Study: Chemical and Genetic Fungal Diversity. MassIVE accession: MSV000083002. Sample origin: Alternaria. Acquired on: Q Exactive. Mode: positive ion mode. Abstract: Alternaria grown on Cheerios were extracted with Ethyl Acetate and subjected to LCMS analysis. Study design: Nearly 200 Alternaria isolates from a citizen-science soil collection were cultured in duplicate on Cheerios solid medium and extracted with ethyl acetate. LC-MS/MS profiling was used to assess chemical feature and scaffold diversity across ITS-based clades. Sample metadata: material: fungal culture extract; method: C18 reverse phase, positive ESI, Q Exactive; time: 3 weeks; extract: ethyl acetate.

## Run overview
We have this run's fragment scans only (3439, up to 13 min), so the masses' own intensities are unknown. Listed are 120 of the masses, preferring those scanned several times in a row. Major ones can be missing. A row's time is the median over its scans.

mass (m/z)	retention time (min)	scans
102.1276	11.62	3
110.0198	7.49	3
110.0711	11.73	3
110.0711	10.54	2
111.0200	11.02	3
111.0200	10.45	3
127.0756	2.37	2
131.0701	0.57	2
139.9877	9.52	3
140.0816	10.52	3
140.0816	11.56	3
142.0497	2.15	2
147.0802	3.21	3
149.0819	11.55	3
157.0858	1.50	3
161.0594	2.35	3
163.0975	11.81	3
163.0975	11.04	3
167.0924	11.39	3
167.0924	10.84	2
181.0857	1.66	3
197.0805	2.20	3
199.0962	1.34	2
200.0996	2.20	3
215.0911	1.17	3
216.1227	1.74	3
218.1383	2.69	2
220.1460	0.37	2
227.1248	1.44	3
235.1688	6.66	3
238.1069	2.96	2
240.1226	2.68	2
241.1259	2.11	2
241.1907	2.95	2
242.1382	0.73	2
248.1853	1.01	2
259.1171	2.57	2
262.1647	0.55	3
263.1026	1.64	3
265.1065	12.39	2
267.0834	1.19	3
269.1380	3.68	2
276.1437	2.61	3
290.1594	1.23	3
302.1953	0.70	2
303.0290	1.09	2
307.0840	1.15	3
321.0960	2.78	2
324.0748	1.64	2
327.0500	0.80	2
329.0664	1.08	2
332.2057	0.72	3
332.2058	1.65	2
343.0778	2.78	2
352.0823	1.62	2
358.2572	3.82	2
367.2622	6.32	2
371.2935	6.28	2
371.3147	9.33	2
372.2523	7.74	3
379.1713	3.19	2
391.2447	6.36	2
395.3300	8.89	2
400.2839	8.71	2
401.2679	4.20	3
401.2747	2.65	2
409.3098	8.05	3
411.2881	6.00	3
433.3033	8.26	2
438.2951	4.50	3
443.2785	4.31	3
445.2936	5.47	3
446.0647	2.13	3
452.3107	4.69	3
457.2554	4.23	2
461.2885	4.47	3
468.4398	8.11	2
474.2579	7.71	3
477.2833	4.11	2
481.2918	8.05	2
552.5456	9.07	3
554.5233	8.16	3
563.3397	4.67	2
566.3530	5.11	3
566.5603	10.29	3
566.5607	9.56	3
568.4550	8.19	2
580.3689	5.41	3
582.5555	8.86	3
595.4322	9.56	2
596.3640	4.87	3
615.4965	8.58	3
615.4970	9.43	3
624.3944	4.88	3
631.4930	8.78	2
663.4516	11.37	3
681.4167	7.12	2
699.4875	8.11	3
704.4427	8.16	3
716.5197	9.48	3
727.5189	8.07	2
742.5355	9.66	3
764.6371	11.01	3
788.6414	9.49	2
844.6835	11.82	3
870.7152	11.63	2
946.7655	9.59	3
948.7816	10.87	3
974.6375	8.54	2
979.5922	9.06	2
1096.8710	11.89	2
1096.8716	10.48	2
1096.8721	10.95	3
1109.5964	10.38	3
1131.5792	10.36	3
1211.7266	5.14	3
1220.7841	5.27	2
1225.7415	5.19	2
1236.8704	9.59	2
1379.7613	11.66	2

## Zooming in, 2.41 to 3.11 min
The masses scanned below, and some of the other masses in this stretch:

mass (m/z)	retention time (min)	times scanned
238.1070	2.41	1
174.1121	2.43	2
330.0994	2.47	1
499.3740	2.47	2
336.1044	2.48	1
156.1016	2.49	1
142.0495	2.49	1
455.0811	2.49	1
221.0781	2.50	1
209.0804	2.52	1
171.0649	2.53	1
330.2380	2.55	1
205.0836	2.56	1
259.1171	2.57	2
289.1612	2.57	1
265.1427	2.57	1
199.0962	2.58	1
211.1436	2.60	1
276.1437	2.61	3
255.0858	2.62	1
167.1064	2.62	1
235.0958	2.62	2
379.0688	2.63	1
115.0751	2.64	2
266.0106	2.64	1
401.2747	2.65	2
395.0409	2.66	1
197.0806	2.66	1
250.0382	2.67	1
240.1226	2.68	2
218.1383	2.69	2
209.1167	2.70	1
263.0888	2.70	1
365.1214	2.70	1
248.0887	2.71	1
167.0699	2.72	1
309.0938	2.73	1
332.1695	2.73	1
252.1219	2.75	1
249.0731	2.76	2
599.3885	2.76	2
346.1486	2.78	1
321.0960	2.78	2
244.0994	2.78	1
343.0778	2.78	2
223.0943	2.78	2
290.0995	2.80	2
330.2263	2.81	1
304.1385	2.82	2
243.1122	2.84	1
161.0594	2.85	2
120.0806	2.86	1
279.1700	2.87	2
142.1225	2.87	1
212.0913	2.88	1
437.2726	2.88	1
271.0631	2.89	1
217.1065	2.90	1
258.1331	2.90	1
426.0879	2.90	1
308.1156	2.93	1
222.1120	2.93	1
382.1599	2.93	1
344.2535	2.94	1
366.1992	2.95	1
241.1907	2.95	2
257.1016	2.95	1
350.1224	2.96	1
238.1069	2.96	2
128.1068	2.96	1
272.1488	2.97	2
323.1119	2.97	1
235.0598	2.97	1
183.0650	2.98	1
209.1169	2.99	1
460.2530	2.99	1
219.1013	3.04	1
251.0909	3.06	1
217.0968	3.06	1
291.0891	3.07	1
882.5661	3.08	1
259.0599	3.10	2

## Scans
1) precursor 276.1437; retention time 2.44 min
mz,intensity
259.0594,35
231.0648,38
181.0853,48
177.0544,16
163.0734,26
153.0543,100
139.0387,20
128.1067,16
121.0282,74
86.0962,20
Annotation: Best ion formula, uncertain: C12H22NO6+. Another ion of the same compound would help confirm this. Some main peaks are unassigned, so the spectrum may be mixed.

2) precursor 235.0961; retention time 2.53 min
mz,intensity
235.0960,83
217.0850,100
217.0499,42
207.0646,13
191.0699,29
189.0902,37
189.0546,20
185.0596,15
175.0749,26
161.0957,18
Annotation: Ion C13H15O4+, likely [M+H]+ of C13H14O4; structure open. Confidence 0.80.
Assigned peaks:
235.0960 = C13H15O4+ (precursor)
217.0850 = C13H13O3+ (H2O lost)
207.0646 = C11H11O4+ (C2H4 lost)
191.0699 = C11H11O3+ (C2H4O lost)
189.0902 = C12H13O2+ (CH2O2 lost)
189.0546 = C11H9O3+ (C2H6O lost)
185.0596 = C12H9O2+
175.0749 = C11H11O2+ (C2H4O2 lost)
161.0957 = C11H13O+ (C2H2O3 lost)

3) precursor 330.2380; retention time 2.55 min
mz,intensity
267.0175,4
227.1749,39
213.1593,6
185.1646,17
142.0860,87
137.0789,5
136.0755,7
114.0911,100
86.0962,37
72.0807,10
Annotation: Ion C16H32N3O4+, likely [M+H]+ of C16H31N3O4; structure open. Confidence 0.86.
Chance of each structure for C16H31N3O4 [M+H]+:
6% Leu-Val-Val, CC(C)CC(N)C(=O)NC(C(=O)NC(C(=O)O)C(C)C)C(C)C
5% Ile-Val-Val, CCC(C)C(N)C(=O)NC(C(=O)NC(C(=O)O)C(C)C)C(C)C
89% not listed
Assigned peaks:
227.1749 = C12H23N2O2+ (C4H9NO2 lost)
213.1593 = C11H21N2O2+ (C5H11NO2 lost)
185.1646 = C10H21N2O+ (C6H11NO3 lost)
142.0860 = C7H12NO2+ (C9H20N2O2 lost)
136.0755 = C8H10NO+
114.0911 = C6H12NO+
86.0962 = C5H12N+
72.0807 = C4H10N+

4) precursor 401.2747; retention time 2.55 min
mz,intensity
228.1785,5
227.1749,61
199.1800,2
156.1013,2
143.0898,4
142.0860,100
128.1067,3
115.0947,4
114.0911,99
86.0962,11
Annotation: Best ion formula, uncertain: C19H37N4O5+. Another ion of the same compound would help confirm this. Confidence 0.65.
Assigned peaks:
227.1749 = C12H23N2O2+ (C7H14N2O3 lost)
142.0860 = C7H12NO2+
114.0911 = C6H12NO+
86.0962 = C5H12N+

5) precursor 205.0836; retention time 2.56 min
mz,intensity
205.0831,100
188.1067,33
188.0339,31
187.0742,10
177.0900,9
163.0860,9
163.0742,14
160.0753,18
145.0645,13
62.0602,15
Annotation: Best ion formula, uncertain: C10H14NaO3+. This scan alone may not settle the call.

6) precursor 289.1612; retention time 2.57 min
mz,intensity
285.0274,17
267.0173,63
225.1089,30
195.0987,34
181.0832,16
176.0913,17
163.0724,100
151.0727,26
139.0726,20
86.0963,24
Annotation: Ion C10H21N6O4+, likely [M+H]+ of C10H20N6O4; structure open. This scan alone may not settle the call. Confidence 0.89.
Chance of each structure for C10H20N6O4 [M+H]+:
41% COCN(CO)c1nc(N)nc(N(COC)COC)n1
11% COCNc1nc(NCOC)nc(N(CO)COC)n1
48% not listed
Assigned peaks:
225.1089 = C8H13N6O2+
195.0987 = C7H11N6O+
181.0832 = C8H11N3O2+•
176.0913 = C7H14NO4+ (C3H7N5 lost)
86.0963 = C5H12N+

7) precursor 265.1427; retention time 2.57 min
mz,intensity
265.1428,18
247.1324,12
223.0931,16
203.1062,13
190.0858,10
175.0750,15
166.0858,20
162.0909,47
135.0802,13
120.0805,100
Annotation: Neutral losses: H2O to 247.1324. Low-mass fragments fit 135.0802 C9H11O+, 120.0805 C8H10N+. Possible markers: 120.0805 (phenylalanine immonium). Formula: undetermined. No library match.

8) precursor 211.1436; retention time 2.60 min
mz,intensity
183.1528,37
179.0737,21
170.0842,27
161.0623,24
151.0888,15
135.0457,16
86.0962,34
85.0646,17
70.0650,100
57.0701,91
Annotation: Low-mass fragments fit 86.0962 C5H12N+, 85.0646 C5H9O+, 70.0650 C4H8N+, 57.0701 C4H9+. Possible markers: 86.0962 (leucine or isoleucine immonium), 70.0650 (proline immonium). Formula: undetermined. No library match.

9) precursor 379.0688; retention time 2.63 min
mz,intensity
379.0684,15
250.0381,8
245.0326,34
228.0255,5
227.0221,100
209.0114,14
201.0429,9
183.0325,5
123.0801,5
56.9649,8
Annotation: Reads as metal adduct ion. Confidence 0.76.

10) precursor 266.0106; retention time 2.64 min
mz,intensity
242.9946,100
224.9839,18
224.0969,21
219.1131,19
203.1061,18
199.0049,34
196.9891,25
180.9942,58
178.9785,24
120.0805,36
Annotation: Likely iron adduct ion: FeC10H12NO4+. Confidence 0.75.

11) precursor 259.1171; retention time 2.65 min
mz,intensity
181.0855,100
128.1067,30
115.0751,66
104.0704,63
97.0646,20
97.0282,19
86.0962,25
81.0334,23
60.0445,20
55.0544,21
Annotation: Neutral losses: C6H10O5 to 97.0646. Low-mass fragments fit 128.1067 C7H14NO+, 115.0751 C6H11O2+, 104.0704 C4H10NO2+, 97.0646 C6H9O+, 97.0282 C5H5O2+, 86.0962 C5H12N+, 81.0334 C5H5O+, 60.0445 C2H6NO+, 55.0544 C4H7+. Possible markers: 86.0962 (leucine or isoleucine immonium). Formula: undetermined. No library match.

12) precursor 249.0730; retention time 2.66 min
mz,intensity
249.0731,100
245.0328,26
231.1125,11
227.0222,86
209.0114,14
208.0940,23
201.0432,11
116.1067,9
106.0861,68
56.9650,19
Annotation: Best ion formula, uncertain: C11H14NaO5+. Another ion of the same compound would help confirm this. Some main peaks are unassigned, so the spectrum may be mixed.

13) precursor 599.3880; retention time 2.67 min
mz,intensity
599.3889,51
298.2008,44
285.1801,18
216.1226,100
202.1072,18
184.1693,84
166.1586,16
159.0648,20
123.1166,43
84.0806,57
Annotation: Best ion formula, uncertain: C31H55N2O9+. Confidence 0.67.
Assigned peaks:
599.3889 = C31H55N2O9+ (precursor)
298.2008 = C16H28NO4+
285.1801 = C14H25N2O4+
216.1226 = C10H18NO4+
202.1072 = C9H16NO4+
184.1693 = C11H22NO+
166.1586 = C11H20N+
159.0648 = C7H11O4+
123.1166 = C9H15+
84.0806 = C5H10N+

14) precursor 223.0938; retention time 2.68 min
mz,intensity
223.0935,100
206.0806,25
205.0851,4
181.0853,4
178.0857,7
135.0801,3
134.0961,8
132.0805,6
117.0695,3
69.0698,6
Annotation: Ion C10H16NaO4+, likely [M+Na]+ of C10H16O4; structure open.

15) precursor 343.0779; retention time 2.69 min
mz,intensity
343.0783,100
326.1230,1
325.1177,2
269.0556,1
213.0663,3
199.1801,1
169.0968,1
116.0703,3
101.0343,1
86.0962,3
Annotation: Low-mass fragments fit 169.0968 C8H13N2O2+, 116.0703 C5H10NO2+, 101.0343 C3H5N2O2+, 86.0962 C5H12N+. Possible markers: 86.0962 (leucine or isoleucine immonium). Formula: undetermined. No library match.

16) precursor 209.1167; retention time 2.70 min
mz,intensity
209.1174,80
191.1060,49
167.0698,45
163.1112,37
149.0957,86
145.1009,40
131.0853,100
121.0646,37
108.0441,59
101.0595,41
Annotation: Neutral losses: H2O to 191.1060, C3H6 to 167.0698, C2H4O2 to 149.0957, CH2O2 + H2O to 145.1009. Low-mass fragments fit 163.1112 C11H15O+, 149.0957 C10H13O+, 145.1009 C11H13+, 131.0853 C10H11+, 121.0646 C8H9O+, 101.0595 C5H9O2+. Formula: undetermined. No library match.

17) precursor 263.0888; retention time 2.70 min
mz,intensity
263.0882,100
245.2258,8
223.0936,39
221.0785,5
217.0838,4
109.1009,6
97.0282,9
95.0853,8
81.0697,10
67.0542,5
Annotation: Best ion formula, uncertain: C12H16NaO5+. Confidence 0.56.
Assigned peaks:
263.0882 = C12H16NaO5+ (precursor)
221.0785 = C10H14NaO4+ (C2H2O lost)
217.0838 = C11H14NaO3+ (CH2O2 lost)
109.1009 = C8H13+ (C4H3NaO5 lost)
97.0282 = C5H5O2+ (C7H11NaO3 lost)
95.0853 = C7H11+ (C5H5NaO5 lost)
81.0697 = C6H9+ (C6H7NaO5 lost)
67.0542 = C5H7+ (C7H9NaO5 lost)

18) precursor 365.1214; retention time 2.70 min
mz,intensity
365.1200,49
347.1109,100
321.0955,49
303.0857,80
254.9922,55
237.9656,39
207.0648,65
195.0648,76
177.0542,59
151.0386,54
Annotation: Best ion formula, uncertain: C18H21O8+. Confidence 0.77.
Assigned peaks:
365.1200 = C18H21O8+ (precursor)
347.1109 = C18H19O7+ (H2O lost)
321.0955 = C16H17O7+ (C2H4O lost)
303.0857 = C16H15O6+ (C2H6O2 lost)
207.0648 = C11H11O4+ (C7H10O4 lost)
195.0648 = C10H11O4+ (C8H10O4 lost)
177.0542 = C10H9O3+ (C8H12O5 lost)
151.0386 = C8H7O3+

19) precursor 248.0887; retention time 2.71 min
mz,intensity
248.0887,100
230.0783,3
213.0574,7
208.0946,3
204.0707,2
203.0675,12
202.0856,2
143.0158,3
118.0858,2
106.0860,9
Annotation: Ion C11H15NNaO4+, likely [M+Na]+ of C11H15NO4; structure open. This scan alone may not settle the call. Confidence 0.90.
Assigned peaks:
248.0887 = C11H15NNaO4+ (precursor)
230.0783 = C11H13NNaO3+ (H2O lost)
203.0675 = C10H12NaO3+ (CH3NO lost)
118.0858 = C5H12NO2+ (C6H3NaO2 lost)
106.0860 = C4H12NO2+ (C7H3NaO2 lost)

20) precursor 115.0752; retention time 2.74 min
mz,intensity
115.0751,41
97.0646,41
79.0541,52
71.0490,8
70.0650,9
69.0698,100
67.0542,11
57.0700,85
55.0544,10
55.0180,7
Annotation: Composition C6H11O2+; not identified further. Confidence 1.00.
Assigned peaks:
115.0751 = C6H11O2+ (precursor)
97.0646 = C6H9O+ (H2O lost)
79.0541 = C6H7+ (2 H2O lost)
71.0490 = C4H7O+ (C2H4O lost)
69.0698 = C5H9+ (CH2O2 lost)
67.0542 = C5H7+ (CH4O2 lost)
57.0700 = C4H9+ (C2H2O2 lost)
55.0544 = C4H7+ (C2H4O2 lost)
55.0180 = C3H3O+ (C3H8O lost)

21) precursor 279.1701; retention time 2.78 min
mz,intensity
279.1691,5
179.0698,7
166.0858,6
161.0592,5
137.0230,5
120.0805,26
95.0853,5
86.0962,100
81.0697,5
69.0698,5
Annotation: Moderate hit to H-Leu-Phe-OH, CC(C)CC(N)C(=O)NC(Cc1ccccc1)C(=O)O; C15H22N2O3 as [M+H]+. The formula is firmer than the structure.
Assigned peaks:
279.1691 = C15H23N2O3+ (precursor)
166.0858 = C9H12NO2+ (C6H11NO lost)
120.0805 = C8H10N+ (C7H13NO3 lost)
86.0962 = C5H12N+ (C10H11NO3 lost)
69.0698 = C5H9+

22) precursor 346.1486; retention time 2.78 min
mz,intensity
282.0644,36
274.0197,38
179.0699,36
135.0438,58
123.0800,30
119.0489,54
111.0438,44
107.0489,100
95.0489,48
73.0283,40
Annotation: Ion C15H24NO8+, likely [M+NH4]+ of C15H20O8; structure open. Confidence 0.99.
Assigned peaks:
179.0699 = C10H11O3+ (C5H13NO5 lost)
135.0438 = C8H7O2+
123.0800 = C8H11O+
119.0489 = C8H7O+
111.0438 = C6H7O2+
107.0489 = C7H7O+
95.0489 = C6H7O+
73.0283 = C3H5O2+

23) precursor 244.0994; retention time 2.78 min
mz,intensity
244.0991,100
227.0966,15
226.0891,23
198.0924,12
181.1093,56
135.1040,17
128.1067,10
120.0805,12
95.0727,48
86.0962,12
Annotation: Ion C11H18NO3S+; neutral C11H17NO3S, RDBE 4; structure open.
Assigned peaks:
244.0991 = C11H18NO3S+ (precursor)
227.0966 = C11H17NO2S+•
226.0891 = C11H16NO2S+ (H2O lost)
181.1093 = C10H15NO2+•
135.1040 = C9H13N+•
128.1067 = C7H14NO+ (C4H4O2S lost)
120.0805 = C8H10N+ (C3H8O3S lost)
86.0962 = C5H12N+ (C6H6O3S lost)

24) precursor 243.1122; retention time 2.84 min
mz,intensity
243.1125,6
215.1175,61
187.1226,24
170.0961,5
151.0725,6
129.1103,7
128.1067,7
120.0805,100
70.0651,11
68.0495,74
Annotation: Composition C14H15N2O2+; not identified further. Confidence 0.99.
Assigned peaks:
243.1125 = C14H15N2O2+ (precursor)
215.1175 = C13H15N2O+ (CO lost)
187.1226 = C12H15N2+ (C2O2 lost)
170.0961 = C12H12N+ (C2H3NO2 lost)
120.0805 = C8H10N+ (C6H5NO2 lost)
70.0651 = C4H8N+ (C10H7NO2 lost)
68.0495 = C4H6N+ (C10H9NO2 lost)

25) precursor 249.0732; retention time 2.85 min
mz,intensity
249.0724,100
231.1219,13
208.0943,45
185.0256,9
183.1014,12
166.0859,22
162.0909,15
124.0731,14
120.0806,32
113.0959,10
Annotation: Low-mass fragments fit 113.0959 C7H13O+. Formula: undetermined. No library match.

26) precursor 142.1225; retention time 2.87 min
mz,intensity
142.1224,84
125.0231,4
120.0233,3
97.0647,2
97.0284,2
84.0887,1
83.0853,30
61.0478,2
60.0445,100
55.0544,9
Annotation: Ion C8H16NO+, likely [M+H]+ of C8H15NO; structure open. Confidence 0.93.
Chance of each structure for C8H15NO [M+H]+:
47% N-Cyclohexylacetamide, CC(=O)NC1CCCCC1
53% not listed
Assigned peaks:
142.1224 = C8H16NO+ (precursor)
83.0853 = C6H11+ (C2H5NO lost)
60.0445 = C2H6NO+ (C6H10 lost)
55.0544 = C4H7+ (C4H9NO lost)

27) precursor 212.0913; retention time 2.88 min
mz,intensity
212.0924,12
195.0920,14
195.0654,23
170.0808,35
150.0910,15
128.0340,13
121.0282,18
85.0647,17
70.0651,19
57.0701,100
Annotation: Composition C10H14NO4+; not identified further. Confidence 0.99.
Assigned peaks:
212.0924 = C10H14NO4+ (precursor)
195.0654 = C10H11O4+ (NH3 lost)
170.0808 = C8H12NO3+ (C2H2O lost)
150.0910 = C9H12NO+ (CH2O3 lost)
128.0340 = C5H6NO3+ (C5H8O lost)
121.0282 = C7H5O2+ (C3H9NO2 lost)
85.0647 = C5H9O+ (C5H5NO3 lost)
70.0651 = C4H8N+ (C6H6O4 lost)
57.0701 = C4H9+ (C6H5NO4 lost)

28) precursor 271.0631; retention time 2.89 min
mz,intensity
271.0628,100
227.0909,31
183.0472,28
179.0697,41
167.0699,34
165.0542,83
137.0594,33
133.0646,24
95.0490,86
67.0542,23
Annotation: Composition C12H15O5S+; not identified further. Confidence 0.96.
Assigned peaks:
271.0628 = C12H15O5S+ (precursor)
227.0909 = C11H15O5+ (CS lost)
183.0472 = C9H11O2S+ (C3H4O3 lost)
179.0697 = C10H11O3+ (C2H4O2S lost)
167.0699 = C9H11O3+ (C3H4O2S lost)
165.0542 = C9H9O3+ (C3H6O2S lost)
137.0594 = C8H9O2+ (C4H6O3S lost)
133.0646 = C9H9O+ (C3H6O4S lost)
95.0490 = C6H7O+ (C6H8O4S lost)
67.0542 = C5H7+

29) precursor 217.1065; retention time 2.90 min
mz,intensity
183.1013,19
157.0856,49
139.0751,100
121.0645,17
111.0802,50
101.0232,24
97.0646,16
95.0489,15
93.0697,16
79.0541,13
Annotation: Composition C10H17O5+; not identified further. Confidence 1.00.
Assigned peaks:
157.0856 = C8H13O3+ (C2H4O2 lost)
139.0751 = C8H11O2+ (C2H6O3 lost)
121.0645 = C8H9O+
111.0802 = C7H11O+ (C3H6O4 lost)
101.0232 = C4H5O3+ (C6H12O2 lost)
97.0646 = C6H9O+ (C4H8O4 lost)
95.0489 = C6H7O+ (C4H10O4 lost)
93.0697 = C7H9+ (C3H8O5 lost)
79.0541 = C6H7+ (C4H10O5 lost)

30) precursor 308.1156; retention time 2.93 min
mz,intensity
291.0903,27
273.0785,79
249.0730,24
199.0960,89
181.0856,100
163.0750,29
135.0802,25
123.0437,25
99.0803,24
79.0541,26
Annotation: Ion C12H22NO6S+, likely [M+NH4]+ of C12H18O6S; structure open. Confidence 0.99.
Assigned peaks:
273.0785 = C12H17O5S+ (H2O + NH3 lost)
199.0960 = C10H15O4+ (C2H7NO2S lost)
181.0856 = C10H13O3+
163.0750 = C10H11O2+
135.0802 = C9H11O+
123.0437 = C7H7O2+
99.0803 = C6H11O+
79.0541 = C6H7+

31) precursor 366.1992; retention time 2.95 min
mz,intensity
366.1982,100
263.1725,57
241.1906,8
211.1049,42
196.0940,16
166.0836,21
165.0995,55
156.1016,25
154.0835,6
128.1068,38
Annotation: Ion C16H29N3NaO5+, likely [M+Na]+ of C16H29N3O5; structure open. Confidence 0.98.
Assigned peaks:
366.1982 = C16H29N3NaO5+ (precursor)
263.1725 = C13H24N2NaO2+ (C3H5NO3 lost)
241.1906 = C13H25N2O2+ (C3H4NNaO3 lost)
211.1049 = C8H16N2NaO3+ (C8H13NO2 lost)
196.0940 = C8H15NNaO3+ (C8H14N2O2 lost)
166.0836 = C7H13NNaO2+
165.0995 = C7H14N2NaO+
156.1016 = C8H14NO2+
154.0835 = C6H13NNaO2+
128.1068 = C7H14NO+

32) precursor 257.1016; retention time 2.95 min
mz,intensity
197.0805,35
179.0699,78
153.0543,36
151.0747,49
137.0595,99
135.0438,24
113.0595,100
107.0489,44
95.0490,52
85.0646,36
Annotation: Ion C12H17O6+, likely [M+H]+ of C12H16O6; structure open. Confidence 0.93.
Assigned peaks:
197.0805 = C10H13O4+ (C2H4O2 lost)
179.0699 = C10H11O3+ (C2H6O3 lost)
153.0543 = C8H9O3+ (C4H8O3 lost)
151.0747 = C9H11O2+ (C3H6O4 lost)
137.0595 = C8H9O2+ (C4H8O4 lost)
135.0438 = C8H7O2+ (C4H10O4 lost)
113.0595 = C6H9O2+ (C6H8O4 lost)
107.0489 = C7H7O+ (C5H10O5 lost)
95.0490 = C6H7O+ (C6H10O5 lost)
85.0646 = C5H9O+ (C7H8O5 lost)

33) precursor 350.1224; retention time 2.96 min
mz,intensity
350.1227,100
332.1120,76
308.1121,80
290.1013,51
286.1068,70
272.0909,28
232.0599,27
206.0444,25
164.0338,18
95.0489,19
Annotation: Ion C17H20NO7+, likely [M+H]+ of C17H19NO7; structure open. Confidence 0.95.
Assigned peaks:
350.1227 = C17H20NO7+ (precursor)
332.1120 = C17H18NO6+ (H2O lost)
308.1121 = C15H18NO6+ (C2H2O lost)
290.1013 = C15H16NO5+ (C2H4O2 lost)
286.1068 = C16H16NO4+ (CH2O2 + H2O lost)
272.0909 = C15H14NO4+ (C2H6O3 lost)
232.0599 = C12H10NO4+ (C5H10O3 lost)
206.0444 = C10H8NO4+ (C7H12O3 lost)
164.0338 = C8H6NO3+ (C9H14O4 lost)
95.0489 = C6H7O+

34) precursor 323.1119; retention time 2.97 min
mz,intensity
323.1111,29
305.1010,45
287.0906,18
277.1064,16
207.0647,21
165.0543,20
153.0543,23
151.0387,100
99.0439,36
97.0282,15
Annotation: Composition C16H19O7+; not identified further. Confidence 1.00.
Assigned peaks:
323.1111 = C16H19O7+ (precursor)
305.1010 = C16H17O6+ (H2O lost)
287.0906 = C16H15O5+ (2 H2O lost)
277.1064 = C15H17O5+ (CH2O2 lost)
207.0647 = C11H11O4+ (C5H8O3 lost)
165.0543 = C9H9O3+ (C7H10O4 lost)
153.0543 = C8H9O3+ (C8H10O4 lost)
151.0387 = C8H7O3+ (C8H12O4 lost)
99.0439 = C5H7O2+
97.0282 = C5H5O2+

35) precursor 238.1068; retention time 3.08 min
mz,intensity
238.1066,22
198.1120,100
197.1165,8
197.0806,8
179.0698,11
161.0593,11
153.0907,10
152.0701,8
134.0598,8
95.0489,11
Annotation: Composition C12H16NO4+; not identified further. Confidence 0.98.
Assigned peaks:
238.1066 = C12H16NO4+ (precursor)
197.0806 = C10H13O4+ (C2H3N lost)
179.0698 = C10H11O3+ (C2H5NO lost)
161.0593 = C10H9O2+ (C2H7NO2 lost)
153.0907 = C9H13O2+ (C3H3NO2 lost)
152.0701 = C8H10NO2+ (C4H6O2 lost)
134.0598 = C8H8NO+ (C4H8O3 lost)
95.0489 = C6H7O+ (C6H9NO3 lost)

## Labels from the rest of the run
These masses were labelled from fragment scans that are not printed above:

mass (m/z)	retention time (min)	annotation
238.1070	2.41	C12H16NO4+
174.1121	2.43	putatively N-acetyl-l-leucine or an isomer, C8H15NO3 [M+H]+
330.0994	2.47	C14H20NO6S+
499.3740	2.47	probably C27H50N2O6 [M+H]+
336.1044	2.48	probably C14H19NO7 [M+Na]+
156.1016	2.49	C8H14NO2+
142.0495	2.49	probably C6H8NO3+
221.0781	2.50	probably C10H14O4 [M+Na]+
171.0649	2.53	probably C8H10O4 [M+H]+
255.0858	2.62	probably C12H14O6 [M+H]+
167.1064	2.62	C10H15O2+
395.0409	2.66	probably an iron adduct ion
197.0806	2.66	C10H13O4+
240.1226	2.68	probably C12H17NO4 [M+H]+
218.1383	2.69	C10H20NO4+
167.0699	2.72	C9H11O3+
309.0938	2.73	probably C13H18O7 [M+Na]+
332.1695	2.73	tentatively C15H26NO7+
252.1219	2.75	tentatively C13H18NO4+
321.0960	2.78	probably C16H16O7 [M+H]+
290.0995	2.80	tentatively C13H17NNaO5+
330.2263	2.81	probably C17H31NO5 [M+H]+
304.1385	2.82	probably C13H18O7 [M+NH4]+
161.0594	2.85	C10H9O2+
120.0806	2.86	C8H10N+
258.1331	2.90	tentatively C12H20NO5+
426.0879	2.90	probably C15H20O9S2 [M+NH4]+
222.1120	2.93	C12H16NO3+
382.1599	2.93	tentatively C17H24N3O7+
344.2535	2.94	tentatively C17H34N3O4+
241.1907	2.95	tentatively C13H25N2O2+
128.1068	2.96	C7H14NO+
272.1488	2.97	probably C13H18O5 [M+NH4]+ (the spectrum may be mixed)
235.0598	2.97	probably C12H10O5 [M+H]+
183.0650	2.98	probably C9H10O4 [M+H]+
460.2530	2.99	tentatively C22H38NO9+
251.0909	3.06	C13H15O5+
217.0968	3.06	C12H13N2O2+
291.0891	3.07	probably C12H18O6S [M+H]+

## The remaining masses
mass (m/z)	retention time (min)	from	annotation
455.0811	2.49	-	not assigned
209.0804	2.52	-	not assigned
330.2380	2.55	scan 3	probably C16H31N3O4 [M+H]+
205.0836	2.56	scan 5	tentatively C10H14NaO3+
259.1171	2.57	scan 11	not assigned
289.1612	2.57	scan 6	probably C10H20N6O4 [M+H]+
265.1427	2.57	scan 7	not assigned
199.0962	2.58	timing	probably [M+H]+ of the molecule that gives 221.0781 (C10H14O4)
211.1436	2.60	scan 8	not assigned
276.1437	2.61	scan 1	tentatively C12H22NO6+ (the spectrum may be mixed)
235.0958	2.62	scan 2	probably C13H14O4 [M+H]+
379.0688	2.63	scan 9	probably a metal adduct ion
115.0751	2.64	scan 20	C6H11O2+
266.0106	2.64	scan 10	probably an iron adduct ion
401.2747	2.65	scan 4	tentatively C19H37N4O5+
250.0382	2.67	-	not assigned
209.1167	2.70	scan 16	not assigned
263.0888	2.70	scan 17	tentatively C12H16NaO5+
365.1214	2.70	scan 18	tentatively C18H21O8+
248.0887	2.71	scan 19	probably C11H15NO4 [M+Na]+
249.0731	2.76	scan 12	tentatively C11H14NaO5+ (the spectrum may be mixed)
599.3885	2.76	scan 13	tentatively C31H55N2O9+
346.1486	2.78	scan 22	probably C15H20O8 [M+NH4]+
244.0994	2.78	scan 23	C11H18NO3S+
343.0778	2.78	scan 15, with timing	probably [M+Na]+ of the molecule that gives 321.0960 (C16H16O7)
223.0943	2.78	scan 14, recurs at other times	probably C10H16O4 [M+Na]+ (perhaps background, or a peak's tail)
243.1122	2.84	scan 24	C14H15N2O2+
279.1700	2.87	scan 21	tentatively H-Leu-Phe-OH or an isomer, C15H22N2O3 [M+H]+
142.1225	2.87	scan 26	probably C8H15NO [M+H]+
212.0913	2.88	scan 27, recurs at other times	C10H14NO4+ (perhaps background, or a peak's tail)
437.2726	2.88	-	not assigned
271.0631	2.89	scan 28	C12H15O5S+
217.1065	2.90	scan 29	C10H17O5+
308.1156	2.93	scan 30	probably C12H18O6S [M+NH4]+
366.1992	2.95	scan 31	probably C16H29N3O5 [M+Na]+
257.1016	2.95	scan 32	probably C12H16O6 [M+H]+
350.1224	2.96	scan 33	probably C17H19NO7 [M+H]+
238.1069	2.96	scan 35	C12H16NO4+
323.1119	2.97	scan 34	C16H19O7+
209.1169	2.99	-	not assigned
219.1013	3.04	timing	probably [M+H-2H2O]+ of the molecule that gives 272.1488 (C13H18O5)
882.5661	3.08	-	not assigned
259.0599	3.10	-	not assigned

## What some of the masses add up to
- At 2.50 min, 2 masses probably come from one molecule, C10H14O4: 221.0781 [M+Na]+ and 199.0962 [M+H]+.
- At 2.78 min, 2 masses probably come from one molecule, C16H16O7: 321.0960 [M+H]+ and 343.0778 [M+Na]+.
- At 2.97 min, 2 masses probably come from one molecule, C13H18O5: 272.1488 [M+NH4]+ and 219.1013 [M+H-2H2O]+.